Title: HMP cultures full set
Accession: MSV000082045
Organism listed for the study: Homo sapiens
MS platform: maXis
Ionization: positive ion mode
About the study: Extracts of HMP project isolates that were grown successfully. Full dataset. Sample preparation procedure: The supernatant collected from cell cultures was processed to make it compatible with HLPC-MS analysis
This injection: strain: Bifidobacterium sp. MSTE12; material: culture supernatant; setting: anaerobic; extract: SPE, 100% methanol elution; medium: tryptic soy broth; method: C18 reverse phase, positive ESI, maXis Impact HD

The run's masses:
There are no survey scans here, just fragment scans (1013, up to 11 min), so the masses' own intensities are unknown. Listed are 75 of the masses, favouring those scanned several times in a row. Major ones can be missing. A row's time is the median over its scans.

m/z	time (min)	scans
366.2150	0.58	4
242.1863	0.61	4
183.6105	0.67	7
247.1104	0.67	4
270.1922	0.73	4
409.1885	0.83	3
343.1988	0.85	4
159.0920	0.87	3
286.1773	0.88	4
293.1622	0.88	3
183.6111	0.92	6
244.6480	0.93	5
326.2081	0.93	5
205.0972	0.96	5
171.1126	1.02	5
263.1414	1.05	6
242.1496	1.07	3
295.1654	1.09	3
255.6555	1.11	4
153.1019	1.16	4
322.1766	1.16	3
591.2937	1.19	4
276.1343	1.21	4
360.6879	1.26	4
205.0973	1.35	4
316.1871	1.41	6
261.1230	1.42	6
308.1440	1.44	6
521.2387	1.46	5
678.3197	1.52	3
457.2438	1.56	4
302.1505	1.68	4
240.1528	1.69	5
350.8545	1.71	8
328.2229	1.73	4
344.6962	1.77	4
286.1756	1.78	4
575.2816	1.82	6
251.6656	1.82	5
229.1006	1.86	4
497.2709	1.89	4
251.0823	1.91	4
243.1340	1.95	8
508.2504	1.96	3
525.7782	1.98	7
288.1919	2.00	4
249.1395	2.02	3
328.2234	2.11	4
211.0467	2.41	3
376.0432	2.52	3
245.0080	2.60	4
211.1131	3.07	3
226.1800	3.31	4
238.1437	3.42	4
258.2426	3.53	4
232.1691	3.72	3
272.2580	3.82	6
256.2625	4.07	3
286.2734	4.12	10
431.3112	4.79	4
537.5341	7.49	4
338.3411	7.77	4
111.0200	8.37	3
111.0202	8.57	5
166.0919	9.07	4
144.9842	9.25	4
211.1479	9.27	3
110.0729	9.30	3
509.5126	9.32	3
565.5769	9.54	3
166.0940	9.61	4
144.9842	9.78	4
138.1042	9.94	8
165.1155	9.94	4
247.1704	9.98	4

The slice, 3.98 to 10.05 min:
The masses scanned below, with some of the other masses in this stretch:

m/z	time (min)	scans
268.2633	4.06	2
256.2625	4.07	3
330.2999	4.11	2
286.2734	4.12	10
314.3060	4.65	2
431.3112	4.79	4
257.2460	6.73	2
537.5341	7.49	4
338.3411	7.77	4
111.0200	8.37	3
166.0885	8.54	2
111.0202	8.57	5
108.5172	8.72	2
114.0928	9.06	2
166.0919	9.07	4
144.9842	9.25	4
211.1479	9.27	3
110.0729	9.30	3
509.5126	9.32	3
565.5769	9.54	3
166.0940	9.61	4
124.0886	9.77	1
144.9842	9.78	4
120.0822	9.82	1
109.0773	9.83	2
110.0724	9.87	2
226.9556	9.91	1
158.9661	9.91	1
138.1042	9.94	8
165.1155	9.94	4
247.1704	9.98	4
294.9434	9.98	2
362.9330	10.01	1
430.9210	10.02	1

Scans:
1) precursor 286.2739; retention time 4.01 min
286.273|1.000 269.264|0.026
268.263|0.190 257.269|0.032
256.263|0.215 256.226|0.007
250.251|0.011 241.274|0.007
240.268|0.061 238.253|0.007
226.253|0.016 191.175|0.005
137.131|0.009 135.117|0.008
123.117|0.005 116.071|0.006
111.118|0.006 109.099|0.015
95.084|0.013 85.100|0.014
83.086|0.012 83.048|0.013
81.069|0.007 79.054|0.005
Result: Ion C17H36NO2+, likely [M+H]+ of C17H35NO2; structure open. (p = 0.86).
Chance of each structure for C17H35NO2 [M+H]+: 3-dehydro-15-methylhexadecasphinganine, CC(C)CCCCCCCCCCCC(=O)C(N)CO (16%); 2-amino-1-hydroxyheptadecan-3-one, CCCCCCCCCCCCCCC(=O)C(N)CO (7%); other (77%)
Fragment ions: 83.048 C5H7O+; 83.086 C6H11+; 85.100 C6H13+; 95.084 C7H11+; 137.131 C10H17+; 226.253 C15H32N+; 240.268 C16H34N+; 250.251 C17H32N+; 256.263 C16H34NO+; 268.263 C17H34NO+; 286.273 precursor

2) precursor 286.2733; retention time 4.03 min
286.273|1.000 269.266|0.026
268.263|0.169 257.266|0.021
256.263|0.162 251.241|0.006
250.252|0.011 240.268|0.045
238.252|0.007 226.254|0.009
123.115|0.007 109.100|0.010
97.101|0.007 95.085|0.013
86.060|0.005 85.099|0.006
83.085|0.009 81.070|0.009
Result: Ion C17H36NO2+, likely [M+H]+ of C17H35NO2; structure open. (p = 0.87).
Chance of each structure for C17H35NO2 [M+H]+: 3-dehydro-15-methylhexadecasphinganine, CC(C)CCCCCCCCCCCC(=O)C(N)CO (16%); 2-amino-1-hydroxyheptadecan-3-one, CCCCCCCCCCCCCCC(=O)C(N)CO (7%); other (77%)
Fragment ions: 81.070 C6H9+; 83.085 C6H11+; 95.085 C7H11+; 97.101 C7H13+; 109.100 C8H13+; 240.268 C16H34N+; 250.252 C17H32N+; 256.263 C16H34NO+; 268.263 C17H34NO+; 286.273 precursor

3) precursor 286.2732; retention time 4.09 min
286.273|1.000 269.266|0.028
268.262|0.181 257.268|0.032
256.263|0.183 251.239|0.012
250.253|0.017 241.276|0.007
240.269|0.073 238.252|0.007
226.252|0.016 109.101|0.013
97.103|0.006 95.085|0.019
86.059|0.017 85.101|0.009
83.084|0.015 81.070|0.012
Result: Ion C17H36NO2+, likely [M+H]+ of C17H35NO2; structure open. (p = 0.87).
Chance of each structure for C17H35NO2 [M+H]+: 3-dehydro-15-methylhexadecasphinganine, CC(C)CCCCCCCCCCCC(=O)C(N)CO (16%); 2-amino-1-hydroxyheptadecan-3-one, CCCCCCCCCCCCCCC(=O)C(N)CO (7%); other (77%)
Fragment ions: 81.070 C6H9+; 83.084 C6H11+; 85.101 C6H13+; 86.059 C4H8NO+; 95.085 C7H11+; 109.101 C8H13+; 226.252 C15H32N+; 240.269 C16H34N+; 250.253 C17H32N+; 256.263 C16H34NO+; 268.262 C17H34NO+; 286.273 precursor

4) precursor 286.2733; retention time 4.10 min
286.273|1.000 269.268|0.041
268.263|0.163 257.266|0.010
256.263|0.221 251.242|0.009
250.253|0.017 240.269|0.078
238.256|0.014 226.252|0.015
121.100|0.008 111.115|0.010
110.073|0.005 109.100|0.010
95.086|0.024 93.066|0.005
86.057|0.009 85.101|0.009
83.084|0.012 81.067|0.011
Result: Ion C17H36NO2+, likely [M+H]+ of C17H35NO2; structure open. (p = 0.87).
Chance of each structure for C17H35NO2 [M+H]+: 3-dehydro-15-methylhexadecasphinganine, CC(C)CCCCCCCCCCCC(=O)C(N)CO (16%); 2-amino-1-hydroxyheptadecan-3-one, CCCCCCCCCCCCCCC(=O)C(N)CO (7%); other (77%)
Fragment ions: 83.084 C6H11+; 95.086 C7H11+; 109.100 C8H13+; 226.252 C15H32N+; 240.269 C16H34N+; 250.253 C17H32N+; 256.263 C16H34NO+; 268.263 C17H34NO+; 286.273 precursor

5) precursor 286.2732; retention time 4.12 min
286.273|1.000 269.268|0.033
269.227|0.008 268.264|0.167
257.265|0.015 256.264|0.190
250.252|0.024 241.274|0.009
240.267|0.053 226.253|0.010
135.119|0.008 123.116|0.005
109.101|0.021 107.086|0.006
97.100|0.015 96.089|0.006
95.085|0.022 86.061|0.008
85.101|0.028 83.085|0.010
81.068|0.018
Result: Ion C17H36NO2+, likely [M+H]+ of C17H35NO2; structure open. (p = 0.86).
Chance of each structure for C17H35NO2 [M+H]+: 3-dehydro-15-methylhexadecasphinganine, CC(C)CCCCCCCCCCCC(=O)C(N)CO (16%); 2-amino-1-hydroxyheptadecan-3-one, CCCCCCCCCCCCCCC(=O)C(N)CO (7%); other (77%)
Fragment ions: 83.085 C6H11+; 85.101 C6H13+; 86.061 C4H8NO+; 95.085 C7H11+; 97.100 C7H13+; 109.101 C8H13+; 226.253 C15H32N+; 240.267 C16H34N+; 250.252 C17H32N+; 256.264 C16H34NO+; 268.264 C17H34NO+; 286.273 precursor

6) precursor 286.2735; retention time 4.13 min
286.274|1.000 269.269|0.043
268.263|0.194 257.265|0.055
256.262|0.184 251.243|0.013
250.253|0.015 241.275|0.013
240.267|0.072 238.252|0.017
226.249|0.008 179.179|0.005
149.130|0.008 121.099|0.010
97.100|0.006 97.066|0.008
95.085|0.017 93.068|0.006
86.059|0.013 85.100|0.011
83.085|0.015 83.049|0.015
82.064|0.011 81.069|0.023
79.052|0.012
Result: Ion C17H36NO2+, likely [M+H]+ of C17H35NO2; structure open. (p = 0.85).
Chance of each structure for C17H35NO2 [M+H]+: 3-dehydro-15-methylhexadecasphinganine, CC(C)CCCCCCCCCCCC(=O)C(N)CO (15%); 2-amino-1-hydroxyheptadecan-3-one, CCCCCCCCCCCCCCC(=O)C(N)CO (7%); other (78%)
Fragment ions: 81.069 C6H9+; 82.064 C5H8N+; 83.049 C5H7O+; 83.085 C6H11+; 85.100 C6H13+; 95.085 C7H11+; 238.252 C16H32N+; 240.267 C16H34N+; 250.253 C17H32N+; 256.262 C16H34NO+; 268.263 C17H34NO+; 286.274 precursor

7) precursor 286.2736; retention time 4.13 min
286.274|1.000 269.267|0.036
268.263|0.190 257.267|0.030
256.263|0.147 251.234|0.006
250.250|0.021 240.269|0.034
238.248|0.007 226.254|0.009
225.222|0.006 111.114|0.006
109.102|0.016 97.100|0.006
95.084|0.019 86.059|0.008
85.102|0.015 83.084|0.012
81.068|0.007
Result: Ion C17H36NO2+, likely [M+H]+ of C17H35NO2; structure open. (p = 0.86).
Chance of each structure for C17H35NO2 [M+H]+: 3-dehydro-15-methylhexadecasphinganine, CC(C)CCCCCCCCCCCC(=O)C(N)CO (16%); 2-amino-1-hydroxyheptadecan-3-one, CCCCCCCCCCCCCCC(=O)C(N)CO (7%); other (77%)
Fragment ions: 85.102 C6H13+; 95.084 C7H11+; 109.102 C8H13+; 226.254 C15H32N+; 240.269 C16H34N+; 256.263 C16H34NO+; 268.263 C17H34NO+; 286.274 precursor

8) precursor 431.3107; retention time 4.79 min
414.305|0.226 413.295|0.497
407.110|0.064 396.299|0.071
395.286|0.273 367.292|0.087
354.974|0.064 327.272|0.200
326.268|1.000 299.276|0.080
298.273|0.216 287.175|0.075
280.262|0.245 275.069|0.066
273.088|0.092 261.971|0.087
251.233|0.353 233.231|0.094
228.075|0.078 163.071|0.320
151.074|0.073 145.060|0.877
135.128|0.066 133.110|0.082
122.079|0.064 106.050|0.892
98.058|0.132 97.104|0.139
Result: Ion C22H43N2O6+, likely [M+H]+ of C22H42N2O6; structure open. (p = 0.96). Likely class: Carboxylic acids and derivatives.
Chance of each structure for C22H42N2O6 [M+H]+: N-3-hydroxy-13-methyl-hexadecanoyl glycyl-serine, CC(C)CCCCCCCCCCCC(O)CC(=O)NCC(=O)NC(CO)C(=O)O (46%); CCCCCCCCCCCCCCC(O)CC(=O)NCC(=O)NC(CO)C(=O)O (in silico) (4%); other (50%)
Fragment ions: 106.050 C3H8NO3+; 145.060 C5H9N2O3+; 151.074 C9H11O2+; 163.071 C5H11N2O4+; 280.262 C18H34NO+; 298.273 C18H36NO2+; 326.268 C19H36NO3+; 367.292 C21H39N2O3+; 395.286 C22H39N2O4+

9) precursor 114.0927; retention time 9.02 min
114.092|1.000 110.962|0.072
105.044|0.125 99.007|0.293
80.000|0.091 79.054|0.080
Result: No confident formula. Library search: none.

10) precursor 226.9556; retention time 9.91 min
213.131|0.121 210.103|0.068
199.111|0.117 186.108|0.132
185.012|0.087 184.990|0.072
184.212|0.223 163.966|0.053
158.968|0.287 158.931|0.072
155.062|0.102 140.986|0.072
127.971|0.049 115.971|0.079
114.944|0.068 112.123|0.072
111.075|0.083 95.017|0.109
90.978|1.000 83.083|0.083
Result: Reads as inorganic or metal-containing ion. This scan alone may not settle the call. (p = 0.66)

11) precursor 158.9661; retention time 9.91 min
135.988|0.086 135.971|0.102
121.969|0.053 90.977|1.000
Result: Reads as salt cluster ion. This scan alone may not settle the call. (p = 0.62)

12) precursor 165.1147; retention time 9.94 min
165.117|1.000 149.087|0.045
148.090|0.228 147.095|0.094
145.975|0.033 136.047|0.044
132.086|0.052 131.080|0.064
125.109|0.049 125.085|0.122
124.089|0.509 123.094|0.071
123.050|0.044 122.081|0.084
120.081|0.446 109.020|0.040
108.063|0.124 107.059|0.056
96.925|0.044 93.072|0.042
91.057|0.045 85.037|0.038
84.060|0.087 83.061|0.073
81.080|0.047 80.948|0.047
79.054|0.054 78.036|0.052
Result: Small ions: 120.081 C8H10N+, 83.061 C4H7N2+. Possible markers: 120.081 (phenylalanine immonium). No confident formula. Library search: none.

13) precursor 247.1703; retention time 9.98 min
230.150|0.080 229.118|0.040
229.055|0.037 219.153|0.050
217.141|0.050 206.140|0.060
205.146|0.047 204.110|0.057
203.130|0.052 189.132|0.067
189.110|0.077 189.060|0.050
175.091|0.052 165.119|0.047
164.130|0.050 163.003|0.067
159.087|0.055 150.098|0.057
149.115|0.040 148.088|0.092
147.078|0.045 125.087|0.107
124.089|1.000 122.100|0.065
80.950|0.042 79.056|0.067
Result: Ion formula probably C16H23O2+.

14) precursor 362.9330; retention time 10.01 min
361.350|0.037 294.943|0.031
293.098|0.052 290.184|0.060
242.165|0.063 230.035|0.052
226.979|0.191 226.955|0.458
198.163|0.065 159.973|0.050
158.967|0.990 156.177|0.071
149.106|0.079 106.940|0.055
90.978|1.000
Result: Likely salt cluster ion: C2H9O10SNa6+. (p = 0.97)

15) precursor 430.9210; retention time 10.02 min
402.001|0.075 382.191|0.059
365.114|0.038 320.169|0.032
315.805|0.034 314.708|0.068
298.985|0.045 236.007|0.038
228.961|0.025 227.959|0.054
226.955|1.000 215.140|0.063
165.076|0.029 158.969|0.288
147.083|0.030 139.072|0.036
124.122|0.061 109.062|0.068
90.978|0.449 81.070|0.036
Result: Reads as inorganic or metal-containing ion. (p = 0.80)

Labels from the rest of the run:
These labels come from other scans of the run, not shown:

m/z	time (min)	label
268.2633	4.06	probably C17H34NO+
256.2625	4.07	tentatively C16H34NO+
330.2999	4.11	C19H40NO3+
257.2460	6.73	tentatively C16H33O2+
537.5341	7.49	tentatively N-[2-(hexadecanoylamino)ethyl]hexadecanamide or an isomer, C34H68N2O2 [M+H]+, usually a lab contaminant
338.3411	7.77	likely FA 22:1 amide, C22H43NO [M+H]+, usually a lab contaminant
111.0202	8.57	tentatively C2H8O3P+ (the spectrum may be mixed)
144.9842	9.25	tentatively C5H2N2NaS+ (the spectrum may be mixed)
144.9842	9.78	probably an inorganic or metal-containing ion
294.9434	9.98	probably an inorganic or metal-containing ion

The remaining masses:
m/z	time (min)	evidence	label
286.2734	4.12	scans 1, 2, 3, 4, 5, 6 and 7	probably C17H35NO2 [M+H]+
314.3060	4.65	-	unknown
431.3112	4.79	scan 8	probably C22H42N2O6 [M+H]+
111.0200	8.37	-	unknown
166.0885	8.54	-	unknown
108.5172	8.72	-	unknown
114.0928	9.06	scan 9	unknown
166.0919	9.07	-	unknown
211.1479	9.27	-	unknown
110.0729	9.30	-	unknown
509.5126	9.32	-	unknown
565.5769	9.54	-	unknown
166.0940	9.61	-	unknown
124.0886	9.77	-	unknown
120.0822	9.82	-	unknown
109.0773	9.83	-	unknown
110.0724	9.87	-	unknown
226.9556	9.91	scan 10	probably an inorganic or metal-containing ion
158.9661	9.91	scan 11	probably a salt cluster ion
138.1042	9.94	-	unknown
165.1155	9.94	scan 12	unknown
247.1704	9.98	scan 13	tentatively C16H23O2+
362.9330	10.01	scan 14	probably a salt cluster ion
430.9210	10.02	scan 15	probably an inorganic or metal-containing ion